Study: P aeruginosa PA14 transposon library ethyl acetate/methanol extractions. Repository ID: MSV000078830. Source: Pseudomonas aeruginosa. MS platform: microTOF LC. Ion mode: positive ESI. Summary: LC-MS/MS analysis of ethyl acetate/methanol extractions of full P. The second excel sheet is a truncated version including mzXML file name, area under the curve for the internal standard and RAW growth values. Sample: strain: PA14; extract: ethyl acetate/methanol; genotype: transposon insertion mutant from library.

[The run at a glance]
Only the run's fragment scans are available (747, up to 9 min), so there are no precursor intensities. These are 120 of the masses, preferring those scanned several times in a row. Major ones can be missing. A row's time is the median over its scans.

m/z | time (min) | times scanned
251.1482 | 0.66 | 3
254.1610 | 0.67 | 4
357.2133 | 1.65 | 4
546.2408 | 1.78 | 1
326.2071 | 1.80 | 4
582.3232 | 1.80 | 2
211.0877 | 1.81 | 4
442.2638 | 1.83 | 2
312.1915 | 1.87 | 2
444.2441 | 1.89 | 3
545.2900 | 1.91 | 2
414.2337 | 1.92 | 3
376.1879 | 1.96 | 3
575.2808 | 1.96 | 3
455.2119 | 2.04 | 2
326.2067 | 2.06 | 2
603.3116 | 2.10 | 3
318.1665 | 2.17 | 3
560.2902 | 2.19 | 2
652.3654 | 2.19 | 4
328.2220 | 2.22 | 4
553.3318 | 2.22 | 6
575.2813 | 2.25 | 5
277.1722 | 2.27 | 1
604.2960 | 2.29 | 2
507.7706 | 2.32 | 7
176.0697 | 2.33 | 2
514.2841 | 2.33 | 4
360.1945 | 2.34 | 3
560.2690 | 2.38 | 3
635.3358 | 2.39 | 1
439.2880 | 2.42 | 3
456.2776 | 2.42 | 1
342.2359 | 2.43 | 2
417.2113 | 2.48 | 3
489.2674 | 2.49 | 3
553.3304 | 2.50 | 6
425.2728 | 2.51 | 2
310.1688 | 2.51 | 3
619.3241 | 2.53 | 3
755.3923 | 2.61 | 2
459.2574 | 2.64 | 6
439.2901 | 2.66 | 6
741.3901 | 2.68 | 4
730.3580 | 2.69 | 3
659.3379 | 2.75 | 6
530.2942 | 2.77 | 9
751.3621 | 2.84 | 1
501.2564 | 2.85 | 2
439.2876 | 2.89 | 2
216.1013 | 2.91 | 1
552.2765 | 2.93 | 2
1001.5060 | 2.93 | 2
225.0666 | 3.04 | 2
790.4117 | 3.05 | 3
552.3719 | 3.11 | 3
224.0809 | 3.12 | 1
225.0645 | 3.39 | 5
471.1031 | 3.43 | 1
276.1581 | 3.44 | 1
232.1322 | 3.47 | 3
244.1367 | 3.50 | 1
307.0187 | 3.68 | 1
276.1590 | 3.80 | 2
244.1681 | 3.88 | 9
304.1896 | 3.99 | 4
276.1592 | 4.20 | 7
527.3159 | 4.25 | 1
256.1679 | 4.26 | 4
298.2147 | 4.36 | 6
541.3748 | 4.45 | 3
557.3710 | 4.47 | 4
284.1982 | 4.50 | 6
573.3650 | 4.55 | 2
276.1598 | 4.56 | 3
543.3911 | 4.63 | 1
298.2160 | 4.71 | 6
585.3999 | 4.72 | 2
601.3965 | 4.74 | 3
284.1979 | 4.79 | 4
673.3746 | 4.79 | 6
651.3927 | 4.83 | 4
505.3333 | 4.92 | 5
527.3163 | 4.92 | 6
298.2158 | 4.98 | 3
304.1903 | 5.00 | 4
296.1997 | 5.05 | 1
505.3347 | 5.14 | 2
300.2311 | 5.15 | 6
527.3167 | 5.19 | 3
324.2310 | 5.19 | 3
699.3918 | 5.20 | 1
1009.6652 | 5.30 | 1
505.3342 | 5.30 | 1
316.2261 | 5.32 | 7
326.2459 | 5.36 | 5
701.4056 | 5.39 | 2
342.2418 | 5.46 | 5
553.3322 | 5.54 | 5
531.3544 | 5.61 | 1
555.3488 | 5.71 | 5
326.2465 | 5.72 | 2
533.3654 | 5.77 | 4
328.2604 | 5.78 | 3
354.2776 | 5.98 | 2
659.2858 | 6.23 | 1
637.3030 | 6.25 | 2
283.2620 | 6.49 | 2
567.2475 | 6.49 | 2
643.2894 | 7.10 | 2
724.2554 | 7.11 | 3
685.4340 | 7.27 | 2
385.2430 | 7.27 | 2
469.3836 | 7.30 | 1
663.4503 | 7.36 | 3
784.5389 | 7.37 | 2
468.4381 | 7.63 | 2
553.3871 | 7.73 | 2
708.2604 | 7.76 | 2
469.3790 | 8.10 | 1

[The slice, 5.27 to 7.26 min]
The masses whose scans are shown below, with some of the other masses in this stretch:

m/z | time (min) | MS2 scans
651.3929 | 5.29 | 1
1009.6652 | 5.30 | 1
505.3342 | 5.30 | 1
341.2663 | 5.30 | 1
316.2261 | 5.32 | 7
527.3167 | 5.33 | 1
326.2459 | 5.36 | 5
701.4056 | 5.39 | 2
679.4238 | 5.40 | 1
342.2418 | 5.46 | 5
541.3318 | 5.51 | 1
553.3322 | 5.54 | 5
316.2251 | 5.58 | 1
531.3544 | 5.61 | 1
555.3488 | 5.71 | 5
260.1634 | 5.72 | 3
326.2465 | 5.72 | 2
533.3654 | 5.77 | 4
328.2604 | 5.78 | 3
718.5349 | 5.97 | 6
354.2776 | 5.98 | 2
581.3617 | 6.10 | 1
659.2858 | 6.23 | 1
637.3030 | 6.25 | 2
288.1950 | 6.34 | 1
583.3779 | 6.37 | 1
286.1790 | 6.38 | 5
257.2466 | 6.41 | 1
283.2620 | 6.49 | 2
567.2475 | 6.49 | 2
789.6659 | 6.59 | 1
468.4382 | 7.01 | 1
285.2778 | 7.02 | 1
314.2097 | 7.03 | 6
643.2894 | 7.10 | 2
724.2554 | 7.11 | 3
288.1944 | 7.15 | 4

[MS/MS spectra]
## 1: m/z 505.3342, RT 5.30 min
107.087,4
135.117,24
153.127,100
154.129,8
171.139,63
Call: Likely Rha-C10-C10, CCCCCCCC(CC(=O)O)OC(=O)CC(CCCCCCC)OC1OC(C)C(O)C(O)C1O or a close isomer (C26H48O9, [M+H]+). (p = 0.79). Class: Fatty Acyls.
Peak assignments: 107.087 C8H11+; 135.117 C10H15+; 153.127 C10H17O+; 171.139 C10H19O2+

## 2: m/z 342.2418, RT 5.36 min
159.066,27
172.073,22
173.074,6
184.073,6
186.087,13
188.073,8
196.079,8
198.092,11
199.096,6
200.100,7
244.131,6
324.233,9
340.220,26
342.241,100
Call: Ion formula probably C22H32NO2+.

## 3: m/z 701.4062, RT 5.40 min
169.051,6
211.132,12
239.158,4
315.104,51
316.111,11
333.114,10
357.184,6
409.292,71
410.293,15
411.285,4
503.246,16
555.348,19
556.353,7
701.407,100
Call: Tentatively CCCCCCCCCC(CC(=O)O)OC(=O)CC(CCCCCCC)OC1OC(C)C(O)C(O)C1OC1OC(C)C(O)C(O)C1O or a related isomer (C34H62O13, [M+Na]+). (p = 0.52). Class: Fatty Acyls.
Candidates for C34H62O13 [M+Na]+, with the chance of each: CCCCCCCCCC(CC(=O)O)OC(=O)CC(CCCCCCC)OC1OC(C)C(O)C(O)C1OC1OC(C)C(O)C(O)C1O: 0.38; something else: 0.62
Peak assignments: 169.051 C8H9O4+; 555.348 C28H52NaO9+; 701.407 precursor

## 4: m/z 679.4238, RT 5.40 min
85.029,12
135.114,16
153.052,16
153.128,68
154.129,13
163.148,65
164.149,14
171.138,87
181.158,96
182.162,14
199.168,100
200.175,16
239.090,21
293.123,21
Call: Elutes with scan 3, and the two masses fit one molecule, C34H62O13, as [M+Na]+ there and [M+H]+ here. Going by this scan only: Tentatively CCCCCCCCCC(CC(=O)OC(CCCCCCC)CC(=O)O)OC1OC(C)C(O)C(O)C1OC1OC(C)C(O)C(O)C1O or a related isomer (C34H62O13, [M+H]+). (p = 0.52). Class: Fatty Acyls.
Candidates for C34H62O13 [M+H]+, with the chance of each: CCCCCCCCCC(CC(=O)OC(CCCCCCC)CC(=O)O)OC1OC(C)C(O)C(O)C1OC1OC(C)C(O)C(O)C1O: 0.18; CCCCCCCCCC(CC(=O)O)OC(=O)CC(CCCCCCC)OC1OC(C)C(O)C(O)C1OC1OC(C)C(O)C(O)C1O: 0.14; something else: 0.68
Peak assignments: 85.029 C4H5O2+; 153.128 C10H17O+; 163.148 C12H19+; 171.138 C10H19O2+; 181.158 C12H21O+; 199.168 C12H23O2+; 239.090 C12H15O5+; 293.123 C12H21O8+

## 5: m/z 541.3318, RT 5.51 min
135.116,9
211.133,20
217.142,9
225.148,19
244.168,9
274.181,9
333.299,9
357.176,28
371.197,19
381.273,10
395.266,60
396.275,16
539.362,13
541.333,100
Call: C27H50NaO9+; most likely C27H50O9 as [M+Na]+. No structure assigned. A better scan would help confirm this. (p = 0.86).
Candidates for C27H50O9 [M+Na]+, with the chance of each: CCCCCCCCC(CC(=O)OC(CCCCCCC)CC(=O)O)OC1OC(C)C(O)C(O)C1O: 0.05; CCCCCCCCC(CC(=O)O)OC(=O)CC(CCCCCCC)OC1OC(C)C(O)C(O)C1O (in silico): 0.05; something else: 0.90
Peak assignments: 211.133 C12H19O3+; 217.142 C11H21O4+; 333.299 C19H41O4+; 395.266 C19H39O8+; 541.333 precursor

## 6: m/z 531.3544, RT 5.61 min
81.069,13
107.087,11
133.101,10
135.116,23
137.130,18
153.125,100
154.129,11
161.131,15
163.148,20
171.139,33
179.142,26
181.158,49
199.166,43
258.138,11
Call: Ion formula C28H51O9+; adduct and structure open. (p = 0.93). Class: Fatty Acyls. A better scan would help confirm this.
Peak assignments: 81.069 C6H9+; 107.087 C8H11+; 133.101 C10H13+; 135.116 C10H15+; 161.131 C12H17+; 163.148 C12H19+; 171.139 C10H19O2+; 179.142 C12H19O+; 181.158 C12H21O+

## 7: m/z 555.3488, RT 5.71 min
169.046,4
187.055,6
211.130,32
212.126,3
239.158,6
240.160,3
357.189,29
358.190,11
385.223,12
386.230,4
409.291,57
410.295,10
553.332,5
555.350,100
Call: Tentatively CCCCCCCCCC(CC(=O)O)OC(=O)CC(CCCCCCC)OC1OC(C)C(O)C(O)C1O or a related isomer (C28H52O9, [M+Na]+). (p = 0.52). Class: Fatty Acyls.
Candidates for C28H52O9 [M+Na]+, with the chance of each: CCCCCCCCCC(CC(=O)O)OC(=O)CC(CCCCCCC)OC1OC(C)C(O)C(O)C1O: 0.40; CCCCCCCCCC(CC(=O)OC(CCCCCCC)CC(=O)O)OC1OC(C)C(O)C(O)C1O: 0.15; something else: 0.45
Peak assignments: 169.046 C6H10NaO4+; 409.291 C22H42NaO5+; 555.350 precursor

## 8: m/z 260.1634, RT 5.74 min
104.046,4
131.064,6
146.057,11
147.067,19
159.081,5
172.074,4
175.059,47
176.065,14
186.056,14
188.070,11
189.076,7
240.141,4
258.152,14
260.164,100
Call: C16H22NO2+; most likely C16H21NO2 as [M+H]+. No structure assigned.

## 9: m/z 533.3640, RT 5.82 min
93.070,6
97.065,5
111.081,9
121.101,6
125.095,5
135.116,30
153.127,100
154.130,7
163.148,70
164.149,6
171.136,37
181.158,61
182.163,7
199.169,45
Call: Appears at about the same time as scan 7, and the two masses fit one molecule, C28H52O9, as [M+Na]+ there and [M+H]+ here. From this scan alone: Tentatively CCCCCCCCCC(CC(=O)OC(CCCCCCC)CC(=O)O)OC1OC(C)C(O)C(O)C1O or a related isomer (C28H52O9, [M+H]+). (p = 0.52). Class: Fatty Acyls.
Candidates for C28H52O9 [M+H]+, with the chance of each: CCCCCCCCCC(CC(=O)OC(CCCCCCC)CC(=O)O)OC1OC(C)C(O)C(O)C1O: 0.26; CCCCCCCCCC(CC(=O)O)OC(=O)CC(CCCCCCC)OC1OC(C)C(O)C(O)C1O: 0.18; something else: 0.56
Peak assignments: 93.070 C7H9+; 97.065 C6H9O+; 111.081 C7H11O+; 121.101 C9H13+; 125.095 C8H13O+; 135.116 C10H15+; 153.127 C10H17O+; 163.148 C12H19+; 171.136 C10H19O2+; 181.158 C12H21O+; 199.169 C12H23O2+

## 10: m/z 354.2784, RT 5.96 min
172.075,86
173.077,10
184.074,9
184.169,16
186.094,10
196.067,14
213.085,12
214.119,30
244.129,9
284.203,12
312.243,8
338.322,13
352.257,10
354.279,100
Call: Ion formula probably C24H36NO+. (p = 0.51).
Candidates for C24H35NO [M+H]+, with the chance of each: 2-[(E)-dec-1-enyl]-1-pentylquinolin-4-one, CCCCCCCCC=Cc1cc(=O)c2ccccc2n1CCCCC: 0.13; 1-methyl-2-tetradec-13-enylquinolin-4-one, C=CCCCCCCCCCCCCc1cc(=O)c2ccccc2n1C: 0.04; 2-[2-(2-methylbutoxy)phenyl]-4-octylpyridine, CCCCCCCCc1ccnc(-c2ccccc2OCC(C)CC)c1: 0.03; something else: 0.80
Peak assignments: 172.075 C11H10NO+; 184.169 C11H22NO+; 284.203 C19H26NO+ (C5H10 lost); 354.279 precursor

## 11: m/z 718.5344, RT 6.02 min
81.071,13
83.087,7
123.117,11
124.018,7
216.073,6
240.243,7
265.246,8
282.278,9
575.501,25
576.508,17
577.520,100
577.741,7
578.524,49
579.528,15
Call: C39H77NO8P+; most likely C39H76NO8P as [M+H]+. No structure assigned. (p = 0.97). Class: Glycerophospholipids.
Peak assignments: 81.071 C6H9+; 83.087 C6H11+; 123.117 C9H15+; 282.278 C18H36NO+; 576.508 C33H71NO4P+; 577.520 C37H69O4+

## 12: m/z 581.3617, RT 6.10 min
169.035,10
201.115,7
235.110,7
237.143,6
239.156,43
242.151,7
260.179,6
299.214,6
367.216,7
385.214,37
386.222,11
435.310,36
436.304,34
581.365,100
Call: Ion formula C30H54NaO9+; adduct and structure open. A better scan would help confirm this.

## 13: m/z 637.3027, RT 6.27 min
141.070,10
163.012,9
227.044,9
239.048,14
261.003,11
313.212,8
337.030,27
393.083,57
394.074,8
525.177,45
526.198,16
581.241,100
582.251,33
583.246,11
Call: Ion formula probably C23H46N6NaO13+. (p = 0.89).
Peak assignments: 141.070 C11H9+; 394.074 C10H17N3NaO12+; 525.177 C15H30N6NaO13+; 581.241 C19H38N6NaO13+ (C4H8 lost)

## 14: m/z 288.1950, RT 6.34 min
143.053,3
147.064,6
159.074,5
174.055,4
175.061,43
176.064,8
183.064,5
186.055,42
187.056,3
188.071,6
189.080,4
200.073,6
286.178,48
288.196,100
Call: Ion formula probably C18H26NO2+. A better scan would help confirm this.

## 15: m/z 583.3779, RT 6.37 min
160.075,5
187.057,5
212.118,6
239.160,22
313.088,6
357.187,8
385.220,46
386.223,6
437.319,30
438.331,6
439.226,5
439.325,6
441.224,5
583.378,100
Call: C30H56NaO9+; most likely C30H56O9 as [M+Na]+. No structure assigned. A better scan would help confirm this. (p = 0.80).
Candidates for C30H56O9 [M+Na]+, with the chance of each: CCCCCCCCCC(CC(=O)O)OC(=O)CC(CCCCCCCCC)OC1OC(C)C(O)C(O)C1O: 0.36; something else: 0.64
Peak assignments: 187.057 C6H12NaO5+; 239.160 C12H24NaO3+; 437.319 C24H46NaO5+; 439.226 C21H36NaO8+; 583.378 precursor

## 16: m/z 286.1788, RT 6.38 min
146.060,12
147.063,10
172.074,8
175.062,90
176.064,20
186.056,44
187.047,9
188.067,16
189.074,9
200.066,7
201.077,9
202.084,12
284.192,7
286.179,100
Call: Ion formula probably C18H24NO2+. (p = 0.57).
Candidates for C18H23NO2 [M+H]+, with the chance of each: 1-hydroxy-2-(non-1-en-1-yl)quinolin-4-one, CCCCCCCC=Cc1cc(=O)c2ccccc2n1O: 0.20; something else: 0.80
Peak assignments: 146.060 C9H8NO+; 172.074 C11H10NO+; 186.056 C11H8NO2+; 202.084 C12H12NO2+ (C6H12 lost); 286.179 precursor

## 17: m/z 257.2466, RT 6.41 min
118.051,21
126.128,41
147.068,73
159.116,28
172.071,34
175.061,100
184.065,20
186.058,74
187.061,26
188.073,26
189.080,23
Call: Ion formula probably C16H33O2+. A better scan would help confirm this. Some main peaks are unassigned, so the spectrum may be mixed.

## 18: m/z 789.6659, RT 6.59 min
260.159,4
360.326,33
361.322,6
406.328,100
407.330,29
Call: Ion formula probably C46H90N2NaO6+. (p = 0.51).
Peak assignments: 260.159 C14H23NNaO2+

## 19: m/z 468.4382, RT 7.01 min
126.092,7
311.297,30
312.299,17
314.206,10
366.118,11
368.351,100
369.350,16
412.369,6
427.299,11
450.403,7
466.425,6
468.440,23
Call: Likely CCCCCCCCCCCCCCCCCC(=O)OCCN1C(C)(C)CC(O)CC1(C)C or a close isomer (C29H57NO3, [M+H]+). (p = 0.72). Class: Fatty Acyls.
Peak assignments: 126.092 C7H12NO+; 311.297 C20H39O2+; 368.351 C23H46NO2+; 369.350 C27H45+; 468.440 precursor

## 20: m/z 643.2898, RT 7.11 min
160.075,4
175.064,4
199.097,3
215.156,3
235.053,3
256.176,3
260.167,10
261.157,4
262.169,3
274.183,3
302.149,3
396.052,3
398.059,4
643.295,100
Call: Ion formula probably C33H50NaO7P2+. Another ion of the same compound would help confirm this. (p = 0.68).
Peak assignments: 199.097 C10H15O4+; 261.157 C11H27NaO3P+; 643.295 precursor

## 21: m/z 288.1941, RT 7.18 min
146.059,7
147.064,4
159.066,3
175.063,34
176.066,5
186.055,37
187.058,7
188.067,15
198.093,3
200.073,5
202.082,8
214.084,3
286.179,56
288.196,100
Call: Ion formula probably C18H26NO2+. A better scan would help confirm this.

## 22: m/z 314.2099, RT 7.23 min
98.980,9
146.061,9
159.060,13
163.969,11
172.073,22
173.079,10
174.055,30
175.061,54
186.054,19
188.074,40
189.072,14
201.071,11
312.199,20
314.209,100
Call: Ion formula probably C20H28NO2+.

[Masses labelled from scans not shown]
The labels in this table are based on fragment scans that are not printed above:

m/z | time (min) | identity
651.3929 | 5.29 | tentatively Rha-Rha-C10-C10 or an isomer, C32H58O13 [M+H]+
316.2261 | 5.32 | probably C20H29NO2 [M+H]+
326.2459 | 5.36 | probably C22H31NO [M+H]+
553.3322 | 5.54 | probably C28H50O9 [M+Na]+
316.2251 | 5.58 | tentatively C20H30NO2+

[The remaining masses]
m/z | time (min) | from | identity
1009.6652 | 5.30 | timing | probably [2M+H]+ of the molecule that gives 505.3342 (likely Rha-C10-C10 or an isomer)
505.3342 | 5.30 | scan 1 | likely Rha-C10-C10 or an isomer, C26H48O9 [M+H]+
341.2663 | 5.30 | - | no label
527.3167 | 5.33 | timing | probably [M+Na]+ of the molecule that gives 505.3342 (likely Rha-C10-C10 or an isomer)
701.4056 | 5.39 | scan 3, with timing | tentatively CCCCCCCCCC(CC(=O)O)OC(=O)CC(CCCCCCC)OC1OC(C)C(O)C(O)C1OC1OC(C)C(O)C(O)C1O or an isomer, C34H62O13 [M+Na]+, though it may just be [M+Na]+ of the molecule that gives 679.4238 (C34H62O13)
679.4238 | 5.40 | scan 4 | tentatively CCCCCCCCCC(CC(=O)OC(CCCCCCC)CC(=O)O)OC1OC(C)C(O)C(O)C1OC1OC(C)C(O)C(O)C1O or an isomer, C34H62O13 [M+H]+
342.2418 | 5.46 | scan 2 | tentatively C22H32NO2+
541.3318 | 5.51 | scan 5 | probably C27H50O9 [M+Na]+
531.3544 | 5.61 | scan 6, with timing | probably [M+H]+ of the molecule that gives 553.3322 (C28H50O9)
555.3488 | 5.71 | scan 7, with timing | tentatively CCCCCCCCCC(CC(=O)O)OC(=O)CC(CCCCCCC)OC1OC(C)C(O)C(O)C1O or an isomer, C28H52O9 [M+Na]+, though it may just be [M+Na]+ of the molecule that gives 533.3654 (C28H52O9)
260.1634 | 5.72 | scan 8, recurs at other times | probably C16H21NO2 [M+H]+ (perhaps background, or a peak's tail)
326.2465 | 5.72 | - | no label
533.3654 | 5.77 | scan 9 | tentatively CCCCCCCCCC(CC(=O)OC(CCCCCCC)CC(=O)O)OC1OC(C)C(O)C(O)C1O or an isomer, C28H52O9 [M+H]+
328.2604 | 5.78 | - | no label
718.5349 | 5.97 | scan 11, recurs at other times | probably C39H76NO8P [M+H]+ (perhaps background, or a peak's tail)
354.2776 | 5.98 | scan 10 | tentatively C24H36NO+
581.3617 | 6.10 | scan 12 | probably C30H54NaO9+
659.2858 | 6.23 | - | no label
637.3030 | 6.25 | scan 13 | tentatively C23H46N6NaO13+
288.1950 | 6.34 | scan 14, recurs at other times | tentatively C18H26NO2+ (perhaps background, or a peak's tail)
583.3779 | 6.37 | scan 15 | probably C30H56O9 [M+Na]+
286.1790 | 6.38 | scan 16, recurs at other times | tentatively C18H24NO2+ (perhaps background, or a peak's tail)
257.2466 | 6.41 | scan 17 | tentatively C16H33O2+ (the spectrum may be mixed)
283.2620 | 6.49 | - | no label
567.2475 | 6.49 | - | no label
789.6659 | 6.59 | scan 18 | tentatively C46H90N2NaO6+
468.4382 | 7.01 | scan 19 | likely CCCCCCCCCCCCCCCCCC(=O)OCCN1C(C)(C)CC(O)CC1(C)C or an isomer, C29H57NO3 [M+H]+, usually a lab contaminant
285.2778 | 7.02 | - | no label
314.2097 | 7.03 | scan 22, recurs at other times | tentatively C20H28NO2+ (perhaps background, or a peak's tail)
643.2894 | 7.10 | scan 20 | tentatively C33H50NaO7P2+
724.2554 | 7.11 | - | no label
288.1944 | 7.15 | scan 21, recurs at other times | tentatively C18H26NO2+ (perhaps background, or a peak's tail)

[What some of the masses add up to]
- At 5.30 min, 3 masses probably come from one molecule, likely Rha-C10-C10 or an isomer (C26H48O9): 505.3342 [M+H]+, 527.3167 [M+Na]+ and 1009.6652 [2M+H]+.
- At 5.54 min, 2 masses probably come from one molecule, C28H50O9: 553.3322 [M+Na]+ and 531.3544 [M+H]+.